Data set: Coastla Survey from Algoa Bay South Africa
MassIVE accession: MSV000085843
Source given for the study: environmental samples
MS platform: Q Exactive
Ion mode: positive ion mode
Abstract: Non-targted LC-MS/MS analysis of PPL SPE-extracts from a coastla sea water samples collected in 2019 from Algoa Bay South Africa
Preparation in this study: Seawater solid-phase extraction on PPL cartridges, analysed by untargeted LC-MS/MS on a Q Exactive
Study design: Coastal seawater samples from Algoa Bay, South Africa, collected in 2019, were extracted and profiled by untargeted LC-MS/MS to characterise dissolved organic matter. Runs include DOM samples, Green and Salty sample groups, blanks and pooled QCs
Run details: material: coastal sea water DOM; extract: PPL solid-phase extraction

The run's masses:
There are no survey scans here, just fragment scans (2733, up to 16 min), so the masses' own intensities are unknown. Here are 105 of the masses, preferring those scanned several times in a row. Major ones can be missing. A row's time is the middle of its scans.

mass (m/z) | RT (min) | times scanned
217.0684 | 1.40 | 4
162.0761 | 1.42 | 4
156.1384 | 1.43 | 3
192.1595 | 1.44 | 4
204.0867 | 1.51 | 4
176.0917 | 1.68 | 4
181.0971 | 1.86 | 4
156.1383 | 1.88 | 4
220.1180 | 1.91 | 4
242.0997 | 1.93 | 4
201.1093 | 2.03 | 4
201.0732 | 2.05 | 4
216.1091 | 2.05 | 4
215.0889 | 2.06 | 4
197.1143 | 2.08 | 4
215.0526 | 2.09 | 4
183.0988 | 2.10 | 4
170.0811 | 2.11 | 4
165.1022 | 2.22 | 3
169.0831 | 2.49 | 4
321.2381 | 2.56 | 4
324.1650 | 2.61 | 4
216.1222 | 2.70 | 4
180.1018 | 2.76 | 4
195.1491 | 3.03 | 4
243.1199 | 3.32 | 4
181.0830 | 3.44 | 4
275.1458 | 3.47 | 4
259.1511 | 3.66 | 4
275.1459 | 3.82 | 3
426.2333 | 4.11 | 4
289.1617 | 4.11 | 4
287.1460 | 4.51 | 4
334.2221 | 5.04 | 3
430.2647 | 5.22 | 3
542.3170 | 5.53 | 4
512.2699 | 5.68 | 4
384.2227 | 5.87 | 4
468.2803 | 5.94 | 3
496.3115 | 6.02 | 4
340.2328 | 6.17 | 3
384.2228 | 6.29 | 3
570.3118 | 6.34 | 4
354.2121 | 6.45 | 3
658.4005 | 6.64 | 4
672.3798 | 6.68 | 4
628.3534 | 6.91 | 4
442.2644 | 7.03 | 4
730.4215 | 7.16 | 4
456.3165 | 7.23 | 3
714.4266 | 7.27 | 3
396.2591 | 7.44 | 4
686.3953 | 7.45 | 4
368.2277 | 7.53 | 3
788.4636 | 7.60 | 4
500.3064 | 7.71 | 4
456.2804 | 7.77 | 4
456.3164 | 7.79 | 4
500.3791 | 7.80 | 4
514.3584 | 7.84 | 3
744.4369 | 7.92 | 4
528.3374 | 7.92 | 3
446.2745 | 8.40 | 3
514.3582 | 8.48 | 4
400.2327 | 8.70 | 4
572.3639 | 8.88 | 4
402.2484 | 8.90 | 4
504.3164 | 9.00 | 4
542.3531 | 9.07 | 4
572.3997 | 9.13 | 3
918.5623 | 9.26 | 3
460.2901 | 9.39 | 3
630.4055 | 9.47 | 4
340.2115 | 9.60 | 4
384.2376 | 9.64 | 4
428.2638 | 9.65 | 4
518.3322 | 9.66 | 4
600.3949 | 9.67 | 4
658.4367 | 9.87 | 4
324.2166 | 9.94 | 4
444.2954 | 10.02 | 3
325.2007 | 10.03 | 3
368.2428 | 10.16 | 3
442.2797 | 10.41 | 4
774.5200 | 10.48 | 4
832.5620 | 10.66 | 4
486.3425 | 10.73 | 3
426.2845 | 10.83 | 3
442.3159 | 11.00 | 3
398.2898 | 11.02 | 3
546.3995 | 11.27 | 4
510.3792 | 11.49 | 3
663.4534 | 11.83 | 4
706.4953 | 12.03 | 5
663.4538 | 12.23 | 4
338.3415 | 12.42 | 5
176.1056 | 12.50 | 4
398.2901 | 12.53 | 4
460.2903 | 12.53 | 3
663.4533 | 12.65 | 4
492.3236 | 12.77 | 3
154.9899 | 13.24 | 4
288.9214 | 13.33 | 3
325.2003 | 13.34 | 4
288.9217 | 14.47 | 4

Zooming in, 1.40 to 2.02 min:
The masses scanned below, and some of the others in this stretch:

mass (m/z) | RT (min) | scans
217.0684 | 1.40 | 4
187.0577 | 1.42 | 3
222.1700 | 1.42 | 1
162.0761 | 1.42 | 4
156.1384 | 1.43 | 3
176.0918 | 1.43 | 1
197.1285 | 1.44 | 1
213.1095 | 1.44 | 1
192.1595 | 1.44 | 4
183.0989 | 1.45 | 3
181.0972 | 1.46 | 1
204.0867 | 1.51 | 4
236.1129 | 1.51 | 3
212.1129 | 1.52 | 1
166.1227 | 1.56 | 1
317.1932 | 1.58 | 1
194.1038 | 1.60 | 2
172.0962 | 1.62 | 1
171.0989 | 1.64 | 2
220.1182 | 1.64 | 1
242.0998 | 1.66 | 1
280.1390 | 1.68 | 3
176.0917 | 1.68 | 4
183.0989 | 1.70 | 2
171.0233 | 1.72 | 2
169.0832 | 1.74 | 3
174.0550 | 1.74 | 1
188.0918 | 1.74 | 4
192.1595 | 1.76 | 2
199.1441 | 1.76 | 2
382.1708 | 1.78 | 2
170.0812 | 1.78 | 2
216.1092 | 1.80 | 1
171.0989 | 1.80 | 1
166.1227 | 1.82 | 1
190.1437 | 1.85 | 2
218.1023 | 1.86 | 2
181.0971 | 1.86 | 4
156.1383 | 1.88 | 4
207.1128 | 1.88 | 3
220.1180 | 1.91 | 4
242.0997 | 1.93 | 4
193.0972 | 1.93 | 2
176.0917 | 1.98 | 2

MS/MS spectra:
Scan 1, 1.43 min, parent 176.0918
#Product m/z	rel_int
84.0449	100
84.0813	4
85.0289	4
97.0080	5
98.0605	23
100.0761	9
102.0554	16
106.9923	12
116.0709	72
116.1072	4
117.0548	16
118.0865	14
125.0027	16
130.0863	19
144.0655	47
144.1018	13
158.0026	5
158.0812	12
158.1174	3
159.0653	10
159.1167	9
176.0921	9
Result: C7H14NO4+; most likely C7H13NO4 as [M+H]+. No structure assigned. Class: Carboxylic acids and derivatives.
Fragment ions:
- 84.0449 = C4H6NO+ (C3H8O3 lost)
- 98.0605 = C5H8NO+ (C2H6O3 lost)
- 100.0761 = C5H10NO+ (C2H4O3 lost)
- 102.0554 = C4H8NO2+ (C3H6O2 lost)
- 116.0709 = C5H10NO2+ (C2H4O2 lost)
- 117.0548 = C5H9O3+ (C2H5NO lost)
- 118.0865 = C5H12NO2+ (C2H2O2 lost)
- 130.0863 = C6H12NO2+ (CH2O2 lost)
- 144.0655 = C6H10NO3+ (CH4O lost)
- 158.0812 = C7H12NO3+ (H2O lost)
- 159.0653 = C7H11O4+ (NH3 lost)
- 176.0921 = C7H14NO4+ precursor

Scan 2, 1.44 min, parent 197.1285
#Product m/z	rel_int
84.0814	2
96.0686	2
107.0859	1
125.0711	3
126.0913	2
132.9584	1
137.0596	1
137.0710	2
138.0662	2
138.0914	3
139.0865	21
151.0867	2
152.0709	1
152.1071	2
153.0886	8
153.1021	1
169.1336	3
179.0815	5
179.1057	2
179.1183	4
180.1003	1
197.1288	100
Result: Composition C10H17N2O2+; not identified further.
Fragment ions:
- 84.0814 = C5H10N+
- 107.0859 = C8H11+ (C2H6N2O2 lost)
- 125.0711 = C6H9N2O+ (C4H8O lost)
- 126.0913 = C7H12NO+ (C3H5NO lost)
- 137.0596 = C8H9O2+ (C2H8N2 lost)
- 137.0710 = C7H9N2O+ (C3H8O lost)
- 138.0914 = C8H12NO+ (C2H5NO lost)
- 139.0865 = C7H11N2O+ (C3H6O lost)
- 151.0867 = C8H11N2O+ (C2H6O lost)
- 152.0709 = C8H10NO2+ (C2H7N lost)
- 152.1071 = C9H14NO+ (CH3NO lost)
- 153.1021 = C8H13N2O+ (C2H4O lost)
- 169.1336 = C9H17N2O+ (CO lost)
- 179.1183 = C10H15N2O+ (H2O lost)
- 197.1288 = C10H17N2O2+ precursor

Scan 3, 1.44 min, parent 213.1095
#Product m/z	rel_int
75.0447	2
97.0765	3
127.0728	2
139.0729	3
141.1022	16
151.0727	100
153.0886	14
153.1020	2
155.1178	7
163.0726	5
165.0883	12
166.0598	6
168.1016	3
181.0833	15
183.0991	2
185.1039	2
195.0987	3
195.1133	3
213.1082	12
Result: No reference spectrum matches. Formula candidates: C7H13N6O2+, score 0.78; C9H18NaO4+, score 0.09. The first would be C7H12N6O2 as [M+H]+. Assuming C7H13N6O2+: peaks explained: 181.0833 C6H9N6O+, 165.0883 C6H9N6+, 163.0726 C6H7N6+. Mass differences fit CH4O to 181.0833, C2H4O2 to 153.0886.

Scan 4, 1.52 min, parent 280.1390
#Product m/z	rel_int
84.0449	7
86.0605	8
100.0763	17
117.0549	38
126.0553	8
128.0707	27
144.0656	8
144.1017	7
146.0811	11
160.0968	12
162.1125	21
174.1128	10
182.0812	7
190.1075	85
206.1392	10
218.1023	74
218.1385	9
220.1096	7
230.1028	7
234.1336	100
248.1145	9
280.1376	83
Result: C11H22NO7+; most likely C11H21NO7 as [M+H]+. No structure assigned.
Fragment ions:
- 84.0449 = C4H6NO+
- 86.0605 = C4H8NO+
- 100.0763 = C5H10NO+
- 117.0549 = C5H9O3+
- 126.0553 = C6H8NO2+
- 128.0707 = C6H10NO2+
- 144.0656 = C6H10NO3+
- 144.1017 = C7H14NO2+
- 146.0811 = C6H12NO3+
- 160.0968 = C7H14NO3+
- 162.1125 = C7H16NO3+
- 174.1128 = C8H16NO3+
- 182.0812 = C9H12NO3+
- 190.1075 = C8H16NO4+ (C3H6O3 lost)
- 206.1392 = C9H20NO4+ (C2H2O3 lost)
- 218.1023 = C9H16NO5+ (C2H6O2 lost)
- 218.1385 = C10H20NO4+ (CH2O3 lost)
- 230.1028 = C10H16NO5+
- 234.1336 = C10H20NO5+ (CH2O2 lost)
- 280.1376 = C11H22NO7+ precursor

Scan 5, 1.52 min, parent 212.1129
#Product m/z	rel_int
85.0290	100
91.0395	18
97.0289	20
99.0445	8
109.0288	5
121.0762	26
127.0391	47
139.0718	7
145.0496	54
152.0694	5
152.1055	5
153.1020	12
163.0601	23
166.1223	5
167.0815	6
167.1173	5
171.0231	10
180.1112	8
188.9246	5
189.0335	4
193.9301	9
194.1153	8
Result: Likely Methyl beta-galactoside, COC1OC(CO)C(O)C(O)C1O or a close isomer (C7H14O6, [M+NH4]+). Class: Organooxygen compounds.
Candidates for C7H14O6 [M+NH4]+, with the chance of each:
- 13% Methyl beta-galactoside, COC1OC(CO)C(O)C(O)C1O
- 87% none of these
Fragment ions:
- 85.0290 = C4H5O2+
- 91.0395 = C3H7O3+
- 97.0289 = C5H5O2+
- 99.0445 = C5H7O2+
- 109.0288 = C6H5O2+
- 127.0391 = C6H7O3+
- 145.0496 = C6H9O4+
- 163.0601 = C6H11O5+

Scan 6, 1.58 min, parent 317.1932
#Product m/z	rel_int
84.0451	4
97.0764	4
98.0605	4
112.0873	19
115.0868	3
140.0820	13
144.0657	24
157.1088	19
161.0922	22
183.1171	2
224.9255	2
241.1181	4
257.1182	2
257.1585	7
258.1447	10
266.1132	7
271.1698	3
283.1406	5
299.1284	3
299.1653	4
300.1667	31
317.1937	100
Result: C12H25N6O4+; most likely C12H24N6O4 as [M+H]+. No structure assigned.
Fragment ions:
- 84.0451 = C4H6NO+
- 97.0764 = C5H9N2+
- 98.0605 = C5H8NO+
- 112.0873 = C5H10N3+
- 115.0868 = C5H11N2O+
- 140.0820 = C6H10N3O+
- 144.0657 = C6H10NO3+
- 157.1088 = C6H13N4O+
- 161.0922 = C6H13N2O3+
- 258.1447 = C11H20N3O4+ (CH5N3 lost)
- 300.1667 = C12H22N5O4+ (NH3 lost)
- 317.1937 = C12H25N6O4+ precursor

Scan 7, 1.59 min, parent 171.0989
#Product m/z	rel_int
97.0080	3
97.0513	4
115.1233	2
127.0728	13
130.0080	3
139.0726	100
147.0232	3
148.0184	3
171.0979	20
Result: C5H11N6O+; most likely C5H10N6O as [M+H]+. No structure assigned. Class: Triazines.
Candidates for C5H10N6O [M+H]+, with the chance of each:
- 46% 2-N-(methoxymethyl)-1,3,5-triazine-2,4,6-triamine, COCNc1nc(N)nc(N)n1
- 54% none of these

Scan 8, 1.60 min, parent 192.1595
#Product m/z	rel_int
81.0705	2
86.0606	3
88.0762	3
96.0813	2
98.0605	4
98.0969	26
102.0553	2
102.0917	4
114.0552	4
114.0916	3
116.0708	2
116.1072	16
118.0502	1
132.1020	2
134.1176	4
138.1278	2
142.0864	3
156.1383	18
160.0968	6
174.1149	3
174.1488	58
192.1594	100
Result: C9H22NO3+; most likely C9H21NO3 as [M+H]+. No structure assigned.
Candidates for C9H21NO3 [M+H]+, with the chance of each:
- 13% Triisopropanolamine, CC(O)CN(CC(C)O)CC(C)O
- 87% none of these
Fragment ions:
- 81.0705 = C6H9+
- 86.0606 = C4H8NO+
- 88.0762 = C4H10NO+
- 98.0605 = C5H8NO+
- 98.0969 = C6H12N+
- 102.0917 = C5H12NO+ (C4H10O2 lost)
- 114.0916 = C6H12NO+
- 116.1072 = C6H14NO+ (C3H8O2 lost)
- 134.1176 = C6H16NO2+ (C3H6O lost)
- 156.1383 = C9H18NO+ (2 H2O lost)
- 174.1488 = C9H20NO2+ (H2O lost)
- 192.1594 = C9H22NO3+ precursor

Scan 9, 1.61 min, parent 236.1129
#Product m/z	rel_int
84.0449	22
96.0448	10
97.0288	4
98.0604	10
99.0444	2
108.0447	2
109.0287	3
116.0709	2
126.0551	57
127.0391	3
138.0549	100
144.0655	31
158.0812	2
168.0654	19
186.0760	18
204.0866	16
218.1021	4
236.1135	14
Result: Likely Methyl 2-acetamido-2-deoxy-glucopyranoside, COC1OC(CO)C(O)C(O)C1NC(C)=O or a close isomer (C9H17NO6, [M+H]+). Class: Organooxygen compounds.
Fragment ions:
- 84.0449 = C4H6NO+
- 96.0448 = C5H6NO+
- 98.0604 = C5H8NO+
- 126.0551 = C6H8NO2+
- 138.0549 = C7H8NO2+
- 144.0655 = C6H10NO3+ (C3H8O3 lost)
- 168.0654 = C8H10NO3+
- 186.0760 = C8H12NO4+
- 204.0866 = C8H14NO5+ (CH4O lost)
- 236.1135 = C9H18NO6+ precursor

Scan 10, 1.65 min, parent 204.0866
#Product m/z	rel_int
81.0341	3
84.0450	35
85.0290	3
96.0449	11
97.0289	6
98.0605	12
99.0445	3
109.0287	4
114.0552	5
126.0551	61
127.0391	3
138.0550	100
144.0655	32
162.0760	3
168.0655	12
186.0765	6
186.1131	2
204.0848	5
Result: Composition C8H14NO5+; not identified further. Class: Organooxygen compounds. Possibly formed in the source.
Fragment ions:
- 84.0450 = C4H6NO+
- 96.0449 = C5H6NO+
- 97.0289 = C5H5O2+
- 98.0605 = C5H8NO+
- 114.0552 = C5H8NO2+ (C3H6O3 lost)
- 126.0551 = C6H8NO2+ (C2H6O3 lost)
- 138.0550 = C7H8NO2+
- 144.0655 = C6H10NO3+ (C2H4O2 lost)
- 168.0655 = C8H10NO3+ (2 H2O lost)
- 186.0765 = C8H12NO4+ (H2O lost)
- 204.0848 = C8H14NO5+ precursor

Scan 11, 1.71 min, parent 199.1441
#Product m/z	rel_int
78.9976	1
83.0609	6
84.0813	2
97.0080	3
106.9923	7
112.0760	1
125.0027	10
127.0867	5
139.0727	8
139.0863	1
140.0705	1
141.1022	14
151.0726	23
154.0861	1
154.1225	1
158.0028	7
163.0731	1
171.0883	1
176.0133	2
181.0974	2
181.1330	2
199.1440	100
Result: Ion formula probably C10H19N2O2+.

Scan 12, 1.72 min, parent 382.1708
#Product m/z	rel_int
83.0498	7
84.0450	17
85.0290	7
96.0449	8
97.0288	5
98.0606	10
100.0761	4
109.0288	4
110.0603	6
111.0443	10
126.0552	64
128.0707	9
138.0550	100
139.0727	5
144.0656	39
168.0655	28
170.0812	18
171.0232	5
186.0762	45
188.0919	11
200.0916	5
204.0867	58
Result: C15H28NO10+; most likely C15H27NO10 as [M+H]+. No structure assigned. Class: Organooxygen compounds.
Fragment ions:
- 83.0498 = C5H7O+
- 84.0450 = C4H6NO+
- 85.0290 = C4H5O2+
- 96.0449 = C5H6NO+
- 97.0288 = C5H5O2+
- 98.0606 = C5H8NO+
- 100.0761 = C5H10NO+
- 109.0288 = C6H5O2+
- 110.0603 = C6H8NO+
- 111.0443 = C6H7O2+
- 126.0552 = C6H8NO2+
- 128.0707 = C6H10NO2+
- 138.0550 = C7H8NO2+
- 144.0656 = C6H10NO3+
- 168.0655 = C8H10NO3+
- 170.0812 = C8H12NO3+
- 186.0762 = C8H12NO4+
- 188.0919 = C8H14NO4+
- 200.0916 = C9H14NO4+
- 204.0867 = C8H14NO5+

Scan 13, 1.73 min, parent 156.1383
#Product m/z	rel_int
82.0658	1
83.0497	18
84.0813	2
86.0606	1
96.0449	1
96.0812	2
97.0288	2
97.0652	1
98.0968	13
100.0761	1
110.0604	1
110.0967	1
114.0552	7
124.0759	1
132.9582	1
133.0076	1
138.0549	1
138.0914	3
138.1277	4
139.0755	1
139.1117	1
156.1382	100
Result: C9H18NO+; most likely C9H17NO as [M+H]+. No structure assigned.
Fragment ions:
- 82.0658 = C5H8N+ (C4H10O lost)
- 83.0497 = C5H7O+ (C4H11N lost)
- 84.0813 = C5H10N+ (C4H8O lost)
- 86.0606 = C4H8NO+ (C5H10 lost)
- 96.0812 = C6H10N+ (C3H8O lost)
- 97.0652 = C6H9O+ (C3H9N lost)
- 98.0968 = C6H12N+ (C3H6O lost)
- 100.0761 = C5H10NO+ (C4H8 lost)
- 110.0967 = C7H12N+ (C2H6O lost)
- 138.1277 = C9H16N+ (H2O lost)
- 139.1117 = C9H15O+ (NH3 lost)
- 156.1382 = C9H18NO+ precursor

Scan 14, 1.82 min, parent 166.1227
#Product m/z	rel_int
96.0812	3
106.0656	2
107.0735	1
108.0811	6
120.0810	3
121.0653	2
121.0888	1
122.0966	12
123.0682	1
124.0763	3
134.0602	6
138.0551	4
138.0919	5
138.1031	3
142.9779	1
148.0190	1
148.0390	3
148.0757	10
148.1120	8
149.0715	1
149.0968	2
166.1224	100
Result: Composition C10H16NO+; not identified further.
Fragment ions:
- 96.0812 = C6H10N+ (C4H6O lost)
- 106.0656 = C7H8N+ (C3H8O lost)
- 107.0735 = C7H9N+•
- 108.0811 = C7H10N+ (C3H6O lost)
- 120.0810 = C8H10N+ (C2H6O lost)
- 121.0653 = C8H9O+ (C2H7N lost)
- 121.0888 = C8H11N+•
- 122.0966 = C8H12N+ (C2H4O lost)
- 123.0682 = C7H9NO+•
- 124.0763 = C7H10NO+ (C3H6 lost)
- 138.0919 = C8H12NO+ (C2H4 lost)
- 148.1120 = C10H14N+ (H2O lost)
- 149.0968 = C10H13O+ (NH3 lost)
- 166.1224 = C10H16NO+ precursor

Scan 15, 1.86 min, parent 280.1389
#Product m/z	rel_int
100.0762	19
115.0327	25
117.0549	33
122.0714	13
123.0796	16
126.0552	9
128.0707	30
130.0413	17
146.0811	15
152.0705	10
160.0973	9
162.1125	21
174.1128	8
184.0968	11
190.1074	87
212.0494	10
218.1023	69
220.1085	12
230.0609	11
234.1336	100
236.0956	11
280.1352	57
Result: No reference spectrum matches. Formula candidates: C11H22NO7+, score 0.88. The first would be C11H21NO7 as [M+H]+. Assuming C11H22NO7+: assigned ions: 234.1336 C10H20NO5+, 218.1023 C9H16NO5+, 190.1074 C8H16NO4+, 184.0968 C9H14NO3+, 174.1128 C8H16NO3+, 162.1125 C7H16NO3+, 160.0973 C7H14NO3+, 152.0705 C8H10NO2+, 146.0811 C6H12NO3+, 128.0707 C6H10NO2+, 126.0552 C6H8NO2+, 123.0796 C8H11O+, 117.0549 C5H9O3+, 100.0762 C5H10NO+. Mass differences fit CH2O2 to 234.1336, C6H12O6 to 100.0762.

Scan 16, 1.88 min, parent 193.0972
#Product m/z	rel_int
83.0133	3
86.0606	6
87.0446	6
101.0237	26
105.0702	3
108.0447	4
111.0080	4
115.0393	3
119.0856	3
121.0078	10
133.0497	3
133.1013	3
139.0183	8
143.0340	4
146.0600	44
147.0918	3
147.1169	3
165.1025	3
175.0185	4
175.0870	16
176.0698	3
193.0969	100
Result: Composition C10H13N2O2+; not identified further.
Fragment ions:
- 83.0133 = C4H3O2+
- 86.0606 = C4H8NO+
- 87.0446 = C4H7O2+
- 105.0702 = C8H9+ (C2H4N2O2 lost)
- 108.0447 = C6H6NO+ (C4H7NO lost)
- 119.0856 = C9H11+ (CH2N2O2 lost)
- 146.0600 = C9H8NO+ (CH5NO lost)
- 147.0918 = C9H11N2+ (CH2O2 lost)
- 165.1025 = C9H13N2O+ (CO lost)
- 175.0870 = C10H11N2O+ (H2O lost)
- 176.0698 = C10H10NO2+ (NH3 lost)
- 193.0969 = C10H13N2O2+ precursor

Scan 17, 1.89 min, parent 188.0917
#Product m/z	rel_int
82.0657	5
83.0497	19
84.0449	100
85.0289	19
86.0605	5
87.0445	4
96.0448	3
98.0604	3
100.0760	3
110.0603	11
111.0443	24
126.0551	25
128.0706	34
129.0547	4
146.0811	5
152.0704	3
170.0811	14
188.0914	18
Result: Composition C8H14NO4+; not identified further. Class: Organooxygen compounds. Possibly formed in the source.
Fragment ions:
- 82.0657 = C5H8N+
- 83.0497 = C5H7O+
- 84.0449 = C4H6NO+
- 85.0289 = C4H5O2+
- 86.0605 = C4H8NO+
- 87.0445 = C4H7O2+
- 110.0603 = C6H8NO+ (C2H6O3 lost)
- 111.0443 = C6H7O2+ (C2H7NO2 lost)
- 126.0551 = C6H8NO2+ (C2H6O2 lost)
- 128.0706 = C6H10NO2+ (C2H4O2 lost)
- 129.0547 = C6H9O3+ (C2H5NO lost)
- 146.0811 = C6H12NO3+ (C2H2O lost)
- 170.0811 = C8H12NO3+ (H2O lost)
- 188.0914 = C8H14NO4+ precursor

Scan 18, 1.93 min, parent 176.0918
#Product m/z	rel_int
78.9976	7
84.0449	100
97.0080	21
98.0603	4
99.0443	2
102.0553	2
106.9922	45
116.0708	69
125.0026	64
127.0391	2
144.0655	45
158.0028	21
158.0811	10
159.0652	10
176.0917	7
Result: C7H14NO4+; most likely C7H13NO4 as [M+H]+. No structure assigned. Class: Carboxylic acids and derivatives.
Candidates for C7H13NO4 [M+H]+, with the chance of each:
- 43% dimethyl 2-aminopentanedioate, COC(=O)CCC(N)C(=O)OC
- 4% Poly(gamma-ethyl L-glutamate), CCOC(=O)CCC(N)C(=O)O
- 53% none of these
Fragment ions:
- 84.0449 = C4H6NO+ (C3H8O3 lost)
- 98.0603 = C5H8NO+ (C2H6O3 lost)
- 116.0708 = C5H10NO2+ (C2H4O2 lost)
- 144.0655 = C6H10NO3+ (CH4O lost)
- 158.0811 = C7H12NO3+ (H2O lost)
- 159.0652 = C7H11O4+ (NH3 lost)
- 176.0917 = C7H14NO4+ precursor

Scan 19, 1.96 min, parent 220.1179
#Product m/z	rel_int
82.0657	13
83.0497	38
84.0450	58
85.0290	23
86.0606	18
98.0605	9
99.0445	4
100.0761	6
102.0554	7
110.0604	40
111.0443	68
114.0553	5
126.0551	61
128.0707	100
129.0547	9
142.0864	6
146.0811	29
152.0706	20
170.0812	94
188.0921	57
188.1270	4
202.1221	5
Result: C9H18NO5+; most likely C9H17NO5 as [M+H]+. No structure assigned. Class: Organooxygen compounds.
Fragment ions:
- 82.0657 = C5H8N+
- 83.0497 = C5H7O+
- 84.0450 = C4H6NO+
- 85.0290 = C4H5O2+
- 86.0606 = C4H8NO+
- 98.0605 = C5H8NO+
- 99.0445 = C5H7O2+
- 100.0761 = C5H10NO+
- 102.0554 = C4H8NO2+
- 110.0604 = C6H8NO+
- 111.0443 = C6H7O2+
- 114.0553 = C5H8NO2+
- 126.0551 = C6H8NO2+
- 128.0707 = C6H10NO2+ (C3H8O3 lost)
- 129.0547 = C6H9O3+ (C3H9NO2 lost)
- 142.0864 = C7H12NO2+ (C2H6O3 lost)
- 146.0811 = C6H12NO3+ (C3H6O2 lost)
- 152.0706 = C8H10NO2+
- 170.0812 = C8H12NO3+
- 188.0921 = C8H14NO4+ (CH4O lost)

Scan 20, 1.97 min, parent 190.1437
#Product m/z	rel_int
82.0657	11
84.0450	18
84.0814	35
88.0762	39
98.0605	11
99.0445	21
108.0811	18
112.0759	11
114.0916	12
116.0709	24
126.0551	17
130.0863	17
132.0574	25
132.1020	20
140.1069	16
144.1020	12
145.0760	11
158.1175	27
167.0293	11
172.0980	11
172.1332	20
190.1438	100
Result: C9H20NO3+; most likely C9H19NO3 as [M+H]+. No structure assigned.
Fragment ions:
- 82.0657 = C5H8N+
- 84.0450 = C4H6NO+
- 84.0814 = C5H10N+
- 88.0762 = C4H10NO+
- 98.0605 = C5H8NO+
- 99.0445 = C5H7O2+
- 108.0811 = C7H10N+
- 112.0759 = C6H10NO+
- 114.0916 = C6H12NO+ (C3H8O2 lost)
- 116.0709 = C5H10NO2+ (C4H10O lost)
- 130.0863 = C6H12NO2+ (C3H8O lost)
- 132.1020 = C6H14NO2+ (C3H6O lost)
- 140.1069 = C8H14NO+
- 144.1020 = C7H14NO2+ (C2H6O lost)
- 158.1175 = C8H16NO2+ (CH4O lost)
- 172.1332 = C9H18NO2+ (H2O lost)
- 190.1438 = C9H20NO3+ precursor

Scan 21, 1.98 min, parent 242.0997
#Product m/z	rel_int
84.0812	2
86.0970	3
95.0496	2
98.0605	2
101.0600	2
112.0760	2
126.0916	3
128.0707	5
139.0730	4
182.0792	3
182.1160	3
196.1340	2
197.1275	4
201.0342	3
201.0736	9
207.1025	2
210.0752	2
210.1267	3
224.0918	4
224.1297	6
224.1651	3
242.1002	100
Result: Appears at about the same time as scan 19, and the two masses fit one molecule, C9H17NO5, as [M+H]+ there and [M+Na]+ here. The ion is then C9H17NNaO5+.
Fragment ions:
- 84.0812 = C5H10N+
- 86.0970 = C5H12N+
- 95.0496 = C6H7O+
- 98.0605 = C5H8NO+
- 101.0600 = C5H9O2+
- 112.0760 = C6H10NO+
- 126.0916 = C7H12NO+
- 128.0707 = C6H10NO2+
- 139.0730 = C6H12NaO2+
- 182.0792 = C7H13NNaO3+ (C2H4O2 lost)
- 201.0736 = C7H14NaO5+ (C2H3N lost)
- 242.1002 = C9H17NNaO5+ precursor

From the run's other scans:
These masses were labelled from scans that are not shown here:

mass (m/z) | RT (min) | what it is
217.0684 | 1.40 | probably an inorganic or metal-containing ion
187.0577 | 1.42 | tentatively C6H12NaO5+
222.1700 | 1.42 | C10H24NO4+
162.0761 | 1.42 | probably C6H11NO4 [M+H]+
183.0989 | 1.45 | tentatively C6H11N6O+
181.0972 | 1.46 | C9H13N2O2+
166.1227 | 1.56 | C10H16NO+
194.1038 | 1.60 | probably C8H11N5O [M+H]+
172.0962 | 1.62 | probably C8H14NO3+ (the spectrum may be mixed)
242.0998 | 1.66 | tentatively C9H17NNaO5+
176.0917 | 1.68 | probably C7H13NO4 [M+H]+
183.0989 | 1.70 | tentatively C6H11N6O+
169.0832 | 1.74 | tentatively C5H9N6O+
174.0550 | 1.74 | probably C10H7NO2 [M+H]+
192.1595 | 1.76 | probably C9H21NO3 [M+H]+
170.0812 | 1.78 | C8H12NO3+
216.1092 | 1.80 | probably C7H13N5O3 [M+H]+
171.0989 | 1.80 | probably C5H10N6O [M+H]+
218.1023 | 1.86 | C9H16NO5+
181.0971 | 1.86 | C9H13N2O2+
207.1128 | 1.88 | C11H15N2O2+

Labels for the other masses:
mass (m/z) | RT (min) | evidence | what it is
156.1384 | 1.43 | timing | probably [M+H-2H2O]+ of the molecule that gives 192.1595 (C9H21NO3)
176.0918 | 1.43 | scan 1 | probably C7H13NO4 [M+H]+
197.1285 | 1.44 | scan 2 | C10H17N2O2+
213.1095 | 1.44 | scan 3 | unassigned
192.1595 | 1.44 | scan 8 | probably C9H21NO3 [M+H]+
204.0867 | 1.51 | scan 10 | C8H14NO5+
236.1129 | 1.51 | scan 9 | likely Methyl 2-acetamido-2-deoxy-glucopyranoside or an isomer, C9H17NO6 [M+H]+
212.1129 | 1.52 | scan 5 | likely Methyl beta-galactoside or an isomer, C7H14O6 [M+NH4]+
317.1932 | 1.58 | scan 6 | probably C12H24N6O4 [M+H]+
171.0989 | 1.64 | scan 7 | probably C5H10N6O [M+H]+
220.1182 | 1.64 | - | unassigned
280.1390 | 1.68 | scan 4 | probably C11H21NO7 [M+H]+
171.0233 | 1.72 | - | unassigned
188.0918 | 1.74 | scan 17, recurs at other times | C8H14NO4+ (perhaps background, or a peak's tail)
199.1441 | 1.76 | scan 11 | tentatively C10H19N2O2+
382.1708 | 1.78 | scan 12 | probably C15H27NO10 [M+H]+
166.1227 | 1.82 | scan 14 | C10H16NO+
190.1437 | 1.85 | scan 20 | probably C9H19NO3 [M+H]+
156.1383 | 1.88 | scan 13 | probably C9H17NO [M+H]+
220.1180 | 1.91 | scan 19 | probably C9H17NO5 [M+H]+
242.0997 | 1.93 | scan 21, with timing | probably [M+Na]+ of the molecule that gives 220.1180 (C9H17NO5)
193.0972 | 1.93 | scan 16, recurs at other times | C10H13N2O2+ (perhaps background, or a peak's tail)
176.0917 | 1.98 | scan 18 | probably C7H13NO4 [M+H]+

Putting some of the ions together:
- At 1.44 min, 2 masses probably come from one molecule, C9H21NO3: 192.1595 [M+H]+ and 156.1384 [M+H-2H2O]+.
- At 1.91 min, 2 masses probably come from one molecule, C9H17NO5: 220.1180 [M+H]+ and 242.0997 [M+Na]+.